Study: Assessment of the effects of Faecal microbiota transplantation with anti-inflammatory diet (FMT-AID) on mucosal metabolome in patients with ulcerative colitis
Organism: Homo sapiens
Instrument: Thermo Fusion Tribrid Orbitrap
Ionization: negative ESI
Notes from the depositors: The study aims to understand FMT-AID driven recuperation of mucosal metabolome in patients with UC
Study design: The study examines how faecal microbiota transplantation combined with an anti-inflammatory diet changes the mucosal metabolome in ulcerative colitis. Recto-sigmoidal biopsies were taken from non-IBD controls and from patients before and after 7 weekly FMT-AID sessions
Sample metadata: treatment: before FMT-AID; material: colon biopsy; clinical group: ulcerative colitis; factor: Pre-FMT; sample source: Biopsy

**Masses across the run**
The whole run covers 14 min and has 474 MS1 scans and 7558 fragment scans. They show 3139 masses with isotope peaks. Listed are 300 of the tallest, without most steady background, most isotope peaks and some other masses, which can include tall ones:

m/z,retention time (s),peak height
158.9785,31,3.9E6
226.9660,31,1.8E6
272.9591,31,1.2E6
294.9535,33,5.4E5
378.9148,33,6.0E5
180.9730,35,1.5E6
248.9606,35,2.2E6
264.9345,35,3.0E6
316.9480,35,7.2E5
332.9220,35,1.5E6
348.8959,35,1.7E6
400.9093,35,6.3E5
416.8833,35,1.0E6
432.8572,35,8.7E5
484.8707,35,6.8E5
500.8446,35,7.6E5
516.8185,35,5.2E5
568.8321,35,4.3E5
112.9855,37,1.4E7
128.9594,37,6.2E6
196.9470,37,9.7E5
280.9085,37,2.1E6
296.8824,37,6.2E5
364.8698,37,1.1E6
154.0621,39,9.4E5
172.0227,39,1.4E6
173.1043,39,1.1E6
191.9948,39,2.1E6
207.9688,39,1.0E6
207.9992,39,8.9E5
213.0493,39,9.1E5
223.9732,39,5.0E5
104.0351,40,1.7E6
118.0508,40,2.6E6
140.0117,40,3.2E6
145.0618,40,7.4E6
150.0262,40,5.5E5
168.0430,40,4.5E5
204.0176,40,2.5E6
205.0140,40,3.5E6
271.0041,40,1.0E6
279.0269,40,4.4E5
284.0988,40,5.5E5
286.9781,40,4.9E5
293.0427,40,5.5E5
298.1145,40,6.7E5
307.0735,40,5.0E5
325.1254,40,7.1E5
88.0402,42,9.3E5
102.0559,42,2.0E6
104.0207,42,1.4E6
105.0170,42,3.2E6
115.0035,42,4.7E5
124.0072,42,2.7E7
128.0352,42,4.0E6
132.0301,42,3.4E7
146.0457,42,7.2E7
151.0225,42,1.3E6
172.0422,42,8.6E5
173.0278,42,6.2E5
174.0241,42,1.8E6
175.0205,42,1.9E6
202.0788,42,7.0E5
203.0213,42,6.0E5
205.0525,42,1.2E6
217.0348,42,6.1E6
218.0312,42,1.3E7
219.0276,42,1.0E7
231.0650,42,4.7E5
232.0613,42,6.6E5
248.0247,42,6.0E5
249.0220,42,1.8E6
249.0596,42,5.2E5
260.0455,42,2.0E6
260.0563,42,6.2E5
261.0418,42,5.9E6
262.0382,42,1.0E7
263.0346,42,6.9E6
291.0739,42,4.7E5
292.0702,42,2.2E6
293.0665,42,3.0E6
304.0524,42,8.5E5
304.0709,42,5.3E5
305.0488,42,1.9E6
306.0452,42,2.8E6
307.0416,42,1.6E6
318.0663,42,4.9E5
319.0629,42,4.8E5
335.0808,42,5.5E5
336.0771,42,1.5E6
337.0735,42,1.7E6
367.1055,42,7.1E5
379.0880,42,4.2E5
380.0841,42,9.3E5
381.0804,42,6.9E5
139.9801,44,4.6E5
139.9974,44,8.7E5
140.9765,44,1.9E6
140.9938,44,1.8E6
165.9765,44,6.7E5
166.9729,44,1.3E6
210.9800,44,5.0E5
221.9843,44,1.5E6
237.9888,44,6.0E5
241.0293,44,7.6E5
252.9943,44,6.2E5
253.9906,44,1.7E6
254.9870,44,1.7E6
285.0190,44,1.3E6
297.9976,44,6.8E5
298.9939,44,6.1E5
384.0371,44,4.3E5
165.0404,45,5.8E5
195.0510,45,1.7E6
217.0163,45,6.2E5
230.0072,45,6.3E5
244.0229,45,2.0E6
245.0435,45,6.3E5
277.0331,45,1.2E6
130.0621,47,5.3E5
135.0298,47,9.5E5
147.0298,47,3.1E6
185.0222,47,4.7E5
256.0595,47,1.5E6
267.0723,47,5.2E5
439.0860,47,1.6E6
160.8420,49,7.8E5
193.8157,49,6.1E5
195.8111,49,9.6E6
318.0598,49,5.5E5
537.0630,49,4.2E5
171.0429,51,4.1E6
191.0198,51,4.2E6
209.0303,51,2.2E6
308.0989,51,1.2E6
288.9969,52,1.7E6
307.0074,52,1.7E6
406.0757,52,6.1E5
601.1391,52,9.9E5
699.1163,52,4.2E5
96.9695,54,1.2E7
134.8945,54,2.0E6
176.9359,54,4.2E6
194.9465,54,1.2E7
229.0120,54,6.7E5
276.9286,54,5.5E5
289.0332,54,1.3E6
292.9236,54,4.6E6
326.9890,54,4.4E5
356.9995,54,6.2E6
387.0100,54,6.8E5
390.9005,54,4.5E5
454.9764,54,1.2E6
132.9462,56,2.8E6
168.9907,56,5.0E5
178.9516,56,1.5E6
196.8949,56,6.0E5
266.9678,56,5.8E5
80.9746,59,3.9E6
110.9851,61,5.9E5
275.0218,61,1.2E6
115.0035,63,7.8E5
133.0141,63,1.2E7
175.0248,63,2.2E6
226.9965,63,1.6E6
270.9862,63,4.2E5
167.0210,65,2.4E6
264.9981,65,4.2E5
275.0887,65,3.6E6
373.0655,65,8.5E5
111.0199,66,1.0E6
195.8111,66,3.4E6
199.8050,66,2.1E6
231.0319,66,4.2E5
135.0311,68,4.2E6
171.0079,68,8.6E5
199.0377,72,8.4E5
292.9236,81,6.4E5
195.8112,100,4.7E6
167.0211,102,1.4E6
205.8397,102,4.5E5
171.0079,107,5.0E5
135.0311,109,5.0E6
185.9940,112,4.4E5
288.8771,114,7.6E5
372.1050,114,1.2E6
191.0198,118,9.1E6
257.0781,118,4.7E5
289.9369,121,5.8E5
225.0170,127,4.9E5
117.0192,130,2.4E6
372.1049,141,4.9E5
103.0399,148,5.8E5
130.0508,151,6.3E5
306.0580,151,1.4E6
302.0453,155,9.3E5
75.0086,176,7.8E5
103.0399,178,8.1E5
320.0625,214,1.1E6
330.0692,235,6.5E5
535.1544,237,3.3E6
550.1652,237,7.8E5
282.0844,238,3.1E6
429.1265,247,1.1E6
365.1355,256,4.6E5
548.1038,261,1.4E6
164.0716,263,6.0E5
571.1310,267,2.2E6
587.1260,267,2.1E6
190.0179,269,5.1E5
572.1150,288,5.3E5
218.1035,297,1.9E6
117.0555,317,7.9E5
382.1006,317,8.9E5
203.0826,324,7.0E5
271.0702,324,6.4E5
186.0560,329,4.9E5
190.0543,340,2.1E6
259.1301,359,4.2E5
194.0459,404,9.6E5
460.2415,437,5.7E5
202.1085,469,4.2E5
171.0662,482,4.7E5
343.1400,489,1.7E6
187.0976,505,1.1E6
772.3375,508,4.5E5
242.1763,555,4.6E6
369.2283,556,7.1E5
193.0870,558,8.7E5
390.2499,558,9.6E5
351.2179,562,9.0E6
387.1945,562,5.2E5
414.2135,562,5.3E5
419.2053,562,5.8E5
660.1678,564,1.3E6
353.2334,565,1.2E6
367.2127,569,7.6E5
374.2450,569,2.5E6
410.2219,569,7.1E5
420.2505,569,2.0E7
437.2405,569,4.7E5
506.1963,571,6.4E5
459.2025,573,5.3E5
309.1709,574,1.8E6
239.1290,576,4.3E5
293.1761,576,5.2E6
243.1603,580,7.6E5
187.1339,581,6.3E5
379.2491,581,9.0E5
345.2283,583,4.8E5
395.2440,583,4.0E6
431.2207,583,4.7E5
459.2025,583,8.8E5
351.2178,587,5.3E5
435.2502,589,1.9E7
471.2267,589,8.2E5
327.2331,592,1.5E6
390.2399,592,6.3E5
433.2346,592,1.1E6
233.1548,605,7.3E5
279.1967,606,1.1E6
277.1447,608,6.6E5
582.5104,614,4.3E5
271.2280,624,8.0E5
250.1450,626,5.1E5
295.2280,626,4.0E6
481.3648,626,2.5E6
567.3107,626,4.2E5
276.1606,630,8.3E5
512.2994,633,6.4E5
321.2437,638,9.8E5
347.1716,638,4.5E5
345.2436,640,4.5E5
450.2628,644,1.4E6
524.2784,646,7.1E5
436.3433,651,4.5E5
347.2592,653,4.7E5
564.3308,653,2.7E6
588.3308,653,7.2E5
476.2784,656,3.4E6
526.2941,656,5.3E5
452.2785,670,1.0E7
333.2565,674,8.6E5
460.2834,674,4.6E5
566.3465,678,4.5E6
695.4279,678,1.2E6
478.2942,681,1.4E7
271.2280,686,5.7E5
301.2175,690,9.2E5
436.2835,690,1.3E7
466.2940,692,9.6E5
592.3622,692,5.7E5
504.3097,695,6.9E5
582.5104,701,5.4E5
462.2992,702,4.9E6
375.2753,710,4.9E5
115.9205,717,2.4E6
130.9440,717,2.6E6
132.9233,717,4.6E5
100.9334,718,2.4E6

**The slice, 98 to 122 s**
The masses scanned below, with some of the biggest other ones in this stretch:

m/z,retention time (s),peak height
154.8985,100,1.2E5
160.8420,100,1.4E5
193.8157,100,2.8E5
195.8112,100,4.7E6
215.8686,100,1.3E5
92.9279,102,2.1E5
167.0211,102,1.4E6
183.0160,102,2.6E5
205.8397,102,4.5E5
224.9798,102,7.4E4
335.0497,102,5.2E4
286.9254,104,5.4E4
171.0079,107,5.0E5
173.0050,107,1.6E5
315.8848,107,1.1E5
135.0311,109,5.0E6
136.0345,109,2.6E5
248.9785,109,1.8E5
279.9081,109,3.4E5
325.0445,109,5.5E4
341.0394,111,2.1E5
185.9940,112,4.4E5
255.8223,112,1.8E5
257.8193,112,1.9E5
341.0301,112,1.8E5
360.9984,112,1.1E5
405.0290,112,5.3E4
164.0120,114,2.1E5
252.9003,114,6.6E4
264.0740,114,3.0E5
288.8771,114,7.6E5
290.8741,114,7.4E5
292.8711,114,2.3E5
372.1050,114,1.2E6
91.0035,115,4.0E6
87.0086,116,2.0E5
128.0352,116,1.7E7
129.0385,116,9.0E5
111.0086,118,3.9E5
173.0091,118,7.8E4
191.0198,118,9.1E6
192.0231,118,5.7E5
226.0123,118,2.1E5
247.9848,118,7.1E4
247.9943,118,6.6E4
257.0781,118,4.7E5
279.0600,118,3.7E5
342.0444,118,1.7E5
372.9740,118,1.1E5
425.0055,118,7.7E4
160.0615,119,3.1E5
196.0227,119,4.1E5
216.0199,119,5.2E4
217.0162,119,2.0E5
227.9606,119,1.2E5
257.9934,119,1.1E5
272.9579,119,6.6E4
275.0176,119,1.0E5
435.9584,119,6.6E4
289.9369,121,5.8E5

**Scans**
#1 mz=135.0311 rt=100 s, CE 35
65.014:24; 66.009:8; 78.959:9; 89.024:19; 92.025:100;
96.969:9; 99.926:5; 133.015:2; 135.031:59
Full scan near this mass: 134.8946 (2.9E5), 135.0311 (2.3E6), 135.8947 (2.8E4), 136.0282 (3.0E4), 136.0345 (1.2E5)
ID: Neutral formula C5H4N4O ([M-H]-); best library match Hypoxanthine, SMILES O=c1nc[nH]c2nc[nH]c12. Compound class: Organoheterocyclic compounds > Imidazopyrimidines.
Peak assignments:
- m/z 65.014 C3HN2-
- m/z 92.025 C4H2N3-
- m/z 135.031 C5H3N4O- (precursor)

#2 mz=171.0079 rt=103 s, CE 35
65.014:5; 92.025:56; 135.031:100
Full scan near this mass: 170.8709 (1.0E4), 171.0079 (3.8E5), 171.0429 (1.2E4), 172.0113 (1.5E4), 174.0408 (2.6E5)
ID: Comes out with scan 1, and the two masses fit one molecule, C5H4N4O, as [M-H]- there and [M+Cl]- here. The ion is then C5H4ClN4O-.
Peak assignments:
- m/z 65.014 C3HN2-
- m/z 92.025 C4H2N3-
- m/z 135.031 C5H3N4O-

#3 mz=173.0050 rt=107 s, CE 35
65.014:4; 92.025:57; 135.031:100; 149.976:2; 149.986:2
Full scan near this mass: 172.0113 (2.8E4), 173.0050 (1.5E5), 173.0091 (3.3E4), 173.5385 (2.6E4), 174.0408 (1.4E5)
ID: Best ion formula, uncertain: C5H4ClN4O-. The selected precursor is its M+2 isotope peak. (p = 0.72)

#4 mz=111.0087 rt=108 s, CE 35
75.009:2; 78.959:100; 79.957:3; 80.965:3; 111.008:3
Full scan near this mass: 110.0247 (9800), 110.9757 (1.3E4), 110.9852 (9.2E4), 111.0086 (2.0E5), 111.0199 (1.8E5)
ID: Ion formula C5H3O3-; adduct and structure open. Possibly formed in the source. Much of the strong signal is not assigned to this ion. The spectrum may be mixed.

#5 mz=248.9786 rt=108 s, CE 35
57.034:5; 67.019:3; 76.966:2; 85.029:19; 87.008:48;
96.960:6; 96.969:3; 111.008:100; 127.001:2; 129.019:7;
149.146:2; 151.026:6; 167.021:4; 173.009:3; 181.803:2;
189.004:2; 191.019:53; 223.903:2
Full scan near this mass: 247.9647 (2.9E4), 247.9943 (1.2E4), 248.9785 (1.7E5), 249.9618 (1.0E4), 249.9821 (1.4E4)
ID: No confident match or formula.

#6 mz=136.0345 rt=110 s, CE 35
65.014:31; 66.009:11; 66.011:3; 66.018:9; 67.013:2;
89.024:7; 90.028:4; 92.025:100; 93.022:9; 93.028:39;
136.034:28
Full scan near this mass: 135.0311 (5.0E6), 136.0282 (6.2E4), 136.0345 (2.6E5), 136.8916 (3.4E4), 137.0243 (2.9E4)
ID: Ion formula C5H3N4O-; adduct and structure open. The selected precursor is its M+1 isotope peak. (p = 0.98)

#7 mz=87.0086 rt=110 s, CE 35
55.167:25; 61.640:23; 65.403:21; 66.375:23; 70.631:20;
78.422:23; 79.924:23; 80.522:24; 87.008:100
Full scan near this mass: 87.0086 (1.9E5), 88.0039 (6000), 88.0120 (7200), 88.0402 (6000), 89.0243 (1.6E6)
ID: Best ion formula, uncertain: C3H3O3-. This ion alone may not settle the call. Much of the strong signal is not assigned to this ion.

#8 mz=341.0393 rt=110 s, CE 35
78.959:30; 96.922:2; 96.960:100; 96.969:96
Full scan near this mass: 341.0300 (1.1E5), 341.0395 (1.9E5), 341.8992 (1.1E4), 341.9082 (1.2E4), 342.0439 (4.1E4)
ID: Likely inorganic or metal-containing ion. (p = 0.80)

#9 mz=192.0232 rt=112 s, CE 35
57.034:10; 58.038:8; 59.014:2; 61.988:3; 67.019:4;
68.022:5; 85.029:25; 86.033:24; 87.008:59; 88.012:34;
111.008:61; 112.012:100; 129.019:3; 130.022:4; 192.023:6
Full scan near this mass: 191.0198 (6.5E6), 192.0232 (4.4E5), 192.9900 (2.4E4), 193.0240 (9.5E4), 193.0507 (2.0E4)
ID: Ion formula C6H7O7-; adduct and structure open. The selected precursor is its M+1 isotope peak.

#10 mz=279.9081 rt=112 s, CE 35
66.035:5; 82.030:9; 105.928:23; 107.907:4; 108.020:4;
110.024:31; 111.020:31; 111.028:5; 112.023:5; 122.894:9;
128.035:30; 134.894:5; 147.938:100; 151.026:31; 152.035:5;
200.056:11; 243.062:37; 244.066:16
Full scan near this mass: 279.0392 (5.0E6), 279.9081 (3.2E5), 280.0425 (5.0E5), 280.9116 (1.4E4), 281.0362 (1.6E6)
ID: No annotation. The spectrum may be mixed.

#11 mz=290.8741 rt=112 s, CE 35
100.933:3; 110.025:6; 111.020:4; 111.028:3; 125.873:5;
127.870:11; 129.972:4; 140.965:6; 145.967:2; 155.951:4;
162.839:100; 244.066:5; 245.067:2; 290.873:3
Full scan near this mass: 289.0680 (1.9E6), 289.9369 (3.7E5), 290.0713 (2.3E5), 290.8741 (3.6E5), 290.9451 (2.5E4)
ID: Likely inorganic or metal-containing ion. (p = 0.80)

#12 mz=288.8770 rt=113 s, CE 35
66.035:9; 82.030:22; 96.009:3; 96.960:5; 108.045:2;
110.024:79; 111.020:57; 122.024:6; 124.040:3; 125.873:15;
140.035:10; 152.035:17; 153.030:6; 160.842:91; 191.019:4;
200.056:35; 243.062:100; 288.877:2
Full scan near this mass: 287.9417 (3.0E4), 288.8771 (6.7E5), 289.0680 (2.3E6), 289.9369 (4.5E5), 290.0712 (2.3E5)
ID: Likely inorganic or metal-containing ion. A better scan would help confirm this. (p = 0.78) The spectrum may be mixed.

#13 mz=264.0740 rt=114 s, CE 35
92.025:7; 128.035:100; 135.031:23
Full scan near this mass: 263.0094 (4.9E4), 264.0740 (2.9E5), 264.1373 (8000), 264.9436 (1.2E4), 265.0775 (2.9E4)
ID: Ion formula C10H10N5O4-; adduct and structure open. (p = 0.99). Likely class: Carboxylic acids and derivatives.
Peak assignments:
- m/z 92.025 C4H2N3-
- m/z 128.035 C5H6NO3-
- m/z 135.031 C5H3N4O-

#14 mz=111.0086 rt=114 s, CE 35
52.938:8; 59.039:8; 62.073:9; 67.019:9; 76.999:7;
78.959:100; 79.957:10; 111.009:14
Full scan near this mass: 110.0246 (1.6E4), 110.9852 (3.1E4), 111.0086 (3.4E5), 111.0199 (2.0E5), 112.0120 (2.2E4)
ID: Best ion formula, uncertain: C5H3O3-. A better scan would help confirm this. Much of the strong signal is not assigned to this ion.

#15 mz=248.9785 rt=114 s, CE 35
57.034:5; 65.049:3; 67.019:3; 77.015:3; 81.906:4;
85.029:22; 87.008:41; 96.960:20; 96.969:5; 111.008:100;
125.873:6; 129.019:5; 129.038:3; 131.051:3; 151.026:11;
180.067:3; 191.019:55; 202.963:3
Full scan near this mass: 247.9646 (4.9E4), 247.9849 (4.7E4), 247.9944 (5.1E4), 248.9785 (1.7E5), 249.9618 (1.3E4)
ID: No annotation.

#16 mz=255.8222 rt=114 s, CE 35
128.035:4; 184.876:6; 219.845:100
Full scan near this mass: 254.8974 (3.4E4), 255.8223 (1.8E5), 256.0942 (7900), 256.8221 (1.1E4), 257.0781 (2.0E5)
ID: Likely inorganic or metal-containing ion. (p = 0.80)

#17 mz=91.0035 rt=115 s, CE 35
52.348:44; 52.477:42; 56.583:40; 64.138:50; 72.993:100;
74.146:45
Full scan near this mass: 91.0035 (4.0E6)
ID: Best ion formula, uncertain: C2H3O4-. A better scan would help confirm this. Much of the strong signal is not assigned to this ion.

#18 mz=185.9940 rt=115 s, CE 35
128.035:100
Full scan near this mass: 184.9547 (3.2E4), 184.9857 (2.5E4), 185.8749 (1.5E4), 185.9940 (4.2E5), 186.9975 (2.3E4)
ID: Likely formula C5H8ClNO3 ([M+Na-2H]-, ion C5H6ClNNaO3-). This ion alone may not settle the call. (p = 0.75).
Peak assignments:
- m/z 128.035 C5H6NO3-

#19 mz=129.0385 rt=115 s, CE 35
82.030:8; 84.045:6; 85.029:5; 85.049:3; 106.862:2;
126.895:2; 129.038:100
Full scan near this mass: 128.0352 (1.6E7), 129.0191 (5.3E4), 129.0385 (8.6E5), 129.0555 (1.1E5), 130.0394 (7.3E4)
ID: Likely formula C5H7NO3 ([M-H]-, ion C5H6NO3-). The selected precursor is its M+1 isotope peak. (p = 0.82)

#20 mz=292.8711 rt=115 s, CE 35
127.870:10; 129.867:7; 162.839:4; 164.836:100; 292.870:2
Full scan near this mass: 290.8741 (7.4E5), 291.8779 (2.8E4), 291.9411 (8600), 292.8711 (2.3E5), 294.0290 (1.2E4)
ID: Likely inorganic or metal-containing ion. (p = 0.80)

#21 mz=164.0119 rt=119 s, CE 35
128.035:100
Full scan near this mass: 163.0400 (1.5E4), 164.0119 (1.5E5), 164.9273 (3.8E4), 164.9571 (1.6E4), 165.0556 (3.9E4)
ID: Comes out with scan 18, and the two masses fit one molecule, C5H8ClNO3, as [M+Na-2H]- there and [M-H]- here. That would make the ion C5H7ClNO3-.
Peak assignments:
- m/z 128.035 C5H6NO3-
Possible structures (probability):
- 0.28 Pyroglutamic acid, O=C1CCC(C(=O)O)N1 as [M+Cl]-
- 0.14 2-amino-5-chloro-5-oxopentanoic acid, NC(CCC(=O)Cl)C(=O)O as [M-H]-
- 0.06 4-(carbonochloridoylamino)butanoic acid, O=C(O)CCCNC(=O)Cl as [M-H]-
- 0.03 4-Oxoproline, O=C1CNC(C(=O)O)C1 as [M+Cl]-
- 0.49 other

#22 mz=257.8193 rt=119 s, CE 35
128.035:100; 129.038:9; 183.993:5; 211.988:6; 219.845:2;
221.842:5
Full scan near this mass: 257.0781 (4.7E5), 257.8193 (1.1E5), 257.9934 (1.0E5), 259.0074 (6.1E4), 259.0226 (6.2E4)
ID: Likely inorganic or metal-containing ion. A better scan would help confirm this. (p = 0.78) The spectrum may be mixed.

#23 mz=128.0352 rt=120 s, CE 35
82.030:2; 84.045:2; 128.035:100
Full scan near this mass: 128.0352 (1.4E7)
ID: Ion formula C5H6NO3-; adduct and structure open. (p = 1.00). Likely class: Carboxylic acids and derivatives.
Peak assignments:
- m/z 82.030 C4H4NO-
- m/z 84.045 C4H6NO-
- m/z 128.035 C5H6NO3- (precursor)

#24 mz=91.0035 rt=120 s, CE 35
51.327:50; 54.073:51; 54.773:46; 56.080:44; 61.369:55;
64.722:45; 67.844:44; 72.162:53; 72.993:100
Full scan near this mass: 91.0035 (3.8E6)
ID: Best ion formula, uncertain: C2H3O4-. A better scan would help confirm this. Much of the strong signal is not assigned to this ion.

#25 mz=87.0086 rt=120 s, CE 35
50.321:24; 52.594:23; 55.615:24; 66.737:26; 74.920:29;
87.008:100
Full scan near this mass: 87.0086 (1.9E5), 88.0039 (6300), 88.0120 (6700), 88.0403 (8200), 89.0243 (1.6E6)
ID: Best ion formula, uncertain: C3H3O3-. A better scan would help confirm this. Much of the strong signal is not assigned to this ion.

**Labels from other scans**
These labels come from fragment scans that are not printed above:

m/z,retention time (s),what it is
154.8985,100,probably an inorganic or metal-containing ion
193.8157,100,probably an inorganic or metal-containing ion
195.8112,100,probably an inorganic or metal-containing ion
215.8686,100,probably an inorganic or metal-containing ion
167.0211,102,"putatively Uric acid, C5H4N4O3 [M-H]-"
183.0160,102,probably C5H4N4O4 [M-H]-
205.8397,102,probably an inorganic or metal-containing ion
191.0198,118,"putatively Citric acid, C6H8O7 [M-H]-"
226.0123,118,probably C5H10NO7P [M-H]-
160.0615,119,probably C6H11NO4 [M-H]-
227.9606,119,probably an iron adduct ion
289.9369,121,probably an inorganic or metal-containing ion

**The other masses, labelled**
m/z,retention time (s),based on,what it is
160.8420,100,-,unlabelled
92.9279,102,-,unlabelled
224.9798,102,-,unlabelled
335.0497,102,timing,probably [2M-H]- of the molecule that gives 167.0211 (putatively Uric acid)
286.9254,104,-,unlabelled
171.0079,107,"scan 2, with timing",probably [M+Cl]- of the molecule that gives 135.0311 (putatively Hypoxanthine)
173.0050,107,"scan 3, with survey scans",probably an isotope peak of 171.0079
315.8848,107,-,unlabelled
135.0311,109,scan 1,"putatively Hypoxanthine, C5H4N4O [M-H]-"
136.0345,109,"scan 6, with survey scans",probably an isotope peak of 135.0311
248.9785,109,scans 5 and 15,unlabelled
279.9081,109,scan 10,unlabelled
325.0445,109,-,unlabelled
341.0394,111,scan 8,probably an inorganic or metal-containing ion
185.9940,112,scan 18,probably C5H8ClNO3 [M+Na-2H]-
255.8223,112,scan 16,probably an inorganic or metal-containing ion
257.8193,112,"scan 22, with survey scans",probably an isotope peak of 255.8223
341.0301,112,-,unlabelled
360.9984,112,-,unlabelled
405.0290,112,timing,probably [2M+Na-2H]- of the molecule that gives 191.0198 (putatively Citric acid)
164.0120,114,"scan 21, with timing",probably [M-H]- of the molecule that gives 185.9940 (C5H8ClNO3)
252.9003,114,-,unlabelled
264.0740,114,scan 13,C10H10N5O4-
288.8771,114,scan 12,probably an inorganic or metal-containing ion
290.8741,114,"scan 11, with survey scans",probably an isotope peak of 288.8771
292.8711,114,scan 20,probably an inorganic or metal-containing ion
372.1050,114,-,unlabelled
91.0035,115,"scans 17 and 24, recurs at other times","tentatively C2H3O4- (the spectrum may be mixed) (perhaps background, or a peak's tail)"
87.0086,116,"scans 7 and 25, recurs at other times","tentatively C3H3O3- (the spectrum may be mixed) (perhaps background, or a peak's tail)"
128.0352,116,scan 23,"C5H6NO3-, which with 196.0227, 257.0781 and 279.0600 fits [M-H]- of C5H7NO3"
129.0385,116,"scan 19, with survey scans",probably an isotope peak of 128.0352
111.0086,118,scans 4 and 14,probably C5H3O3- (the spectrum may be mixed)
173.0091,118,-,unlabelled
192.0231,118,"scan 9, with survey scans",probably an isotope peak of 191.0198
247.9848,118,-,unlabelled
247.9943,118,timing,probably [M+Na-2H]- of the molecule that gives 226.0123 (C5H10NO7P)
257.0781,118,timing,probably [2M-H]- of the molecule that gives 128.0352 (C5H7NO3)
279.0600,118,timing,probably [2M+Na-2H]- of the molecule that gives 128.0352 (C5H7NO3)
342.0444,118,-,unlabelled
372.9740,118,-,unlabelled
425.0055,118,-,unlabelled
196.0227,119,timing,probably [M-H+HCOONa]- of the molecule that gives 128.0352 (C5H7NO3)
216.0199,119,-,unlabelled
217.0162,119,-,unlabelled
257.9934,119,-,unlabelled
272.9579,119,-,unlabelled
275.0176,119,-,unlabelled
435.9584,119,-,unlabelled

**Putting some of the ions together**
- At 102 s, 2 masses probably come from one molecule, putatively Uric acid (C5H4N4O3): 167.0211 [M-H]- and 335.0497 [2M-H]-.
- At 109 s, 2 masses probably come from one molecule, putatively Hypoxanthine (C5H4N4O): 135.0311 [M-H]- and 171.0079 [M+Cl]-.
- At 112 s, 2 masses probably come from one molecule, C5H8ClNO3: 185.9940 [M+Na-2H]- and 164.0120 [M-H]-.
- At 116 s, 4 masses probably come from one molecule, C5H7NO3: 128.0352 [M-H]-, 196.0227 [M-H+HCOONa]-, 257.0781 [2M-H]- and 279.0600 [2M+Na-2H]-.
- At 118 s, 2 masses probably come from one molecule, putatively Citric acid (C6H8O7): 191.0198 [M-H]- and 405.0290 [2M+Na-2H]-.
- At 118 s, 2 masses probably come from one molecule, C5H10NO7P: 226.0123 [M-H]- and 247.9943 [M+Na-2H]-.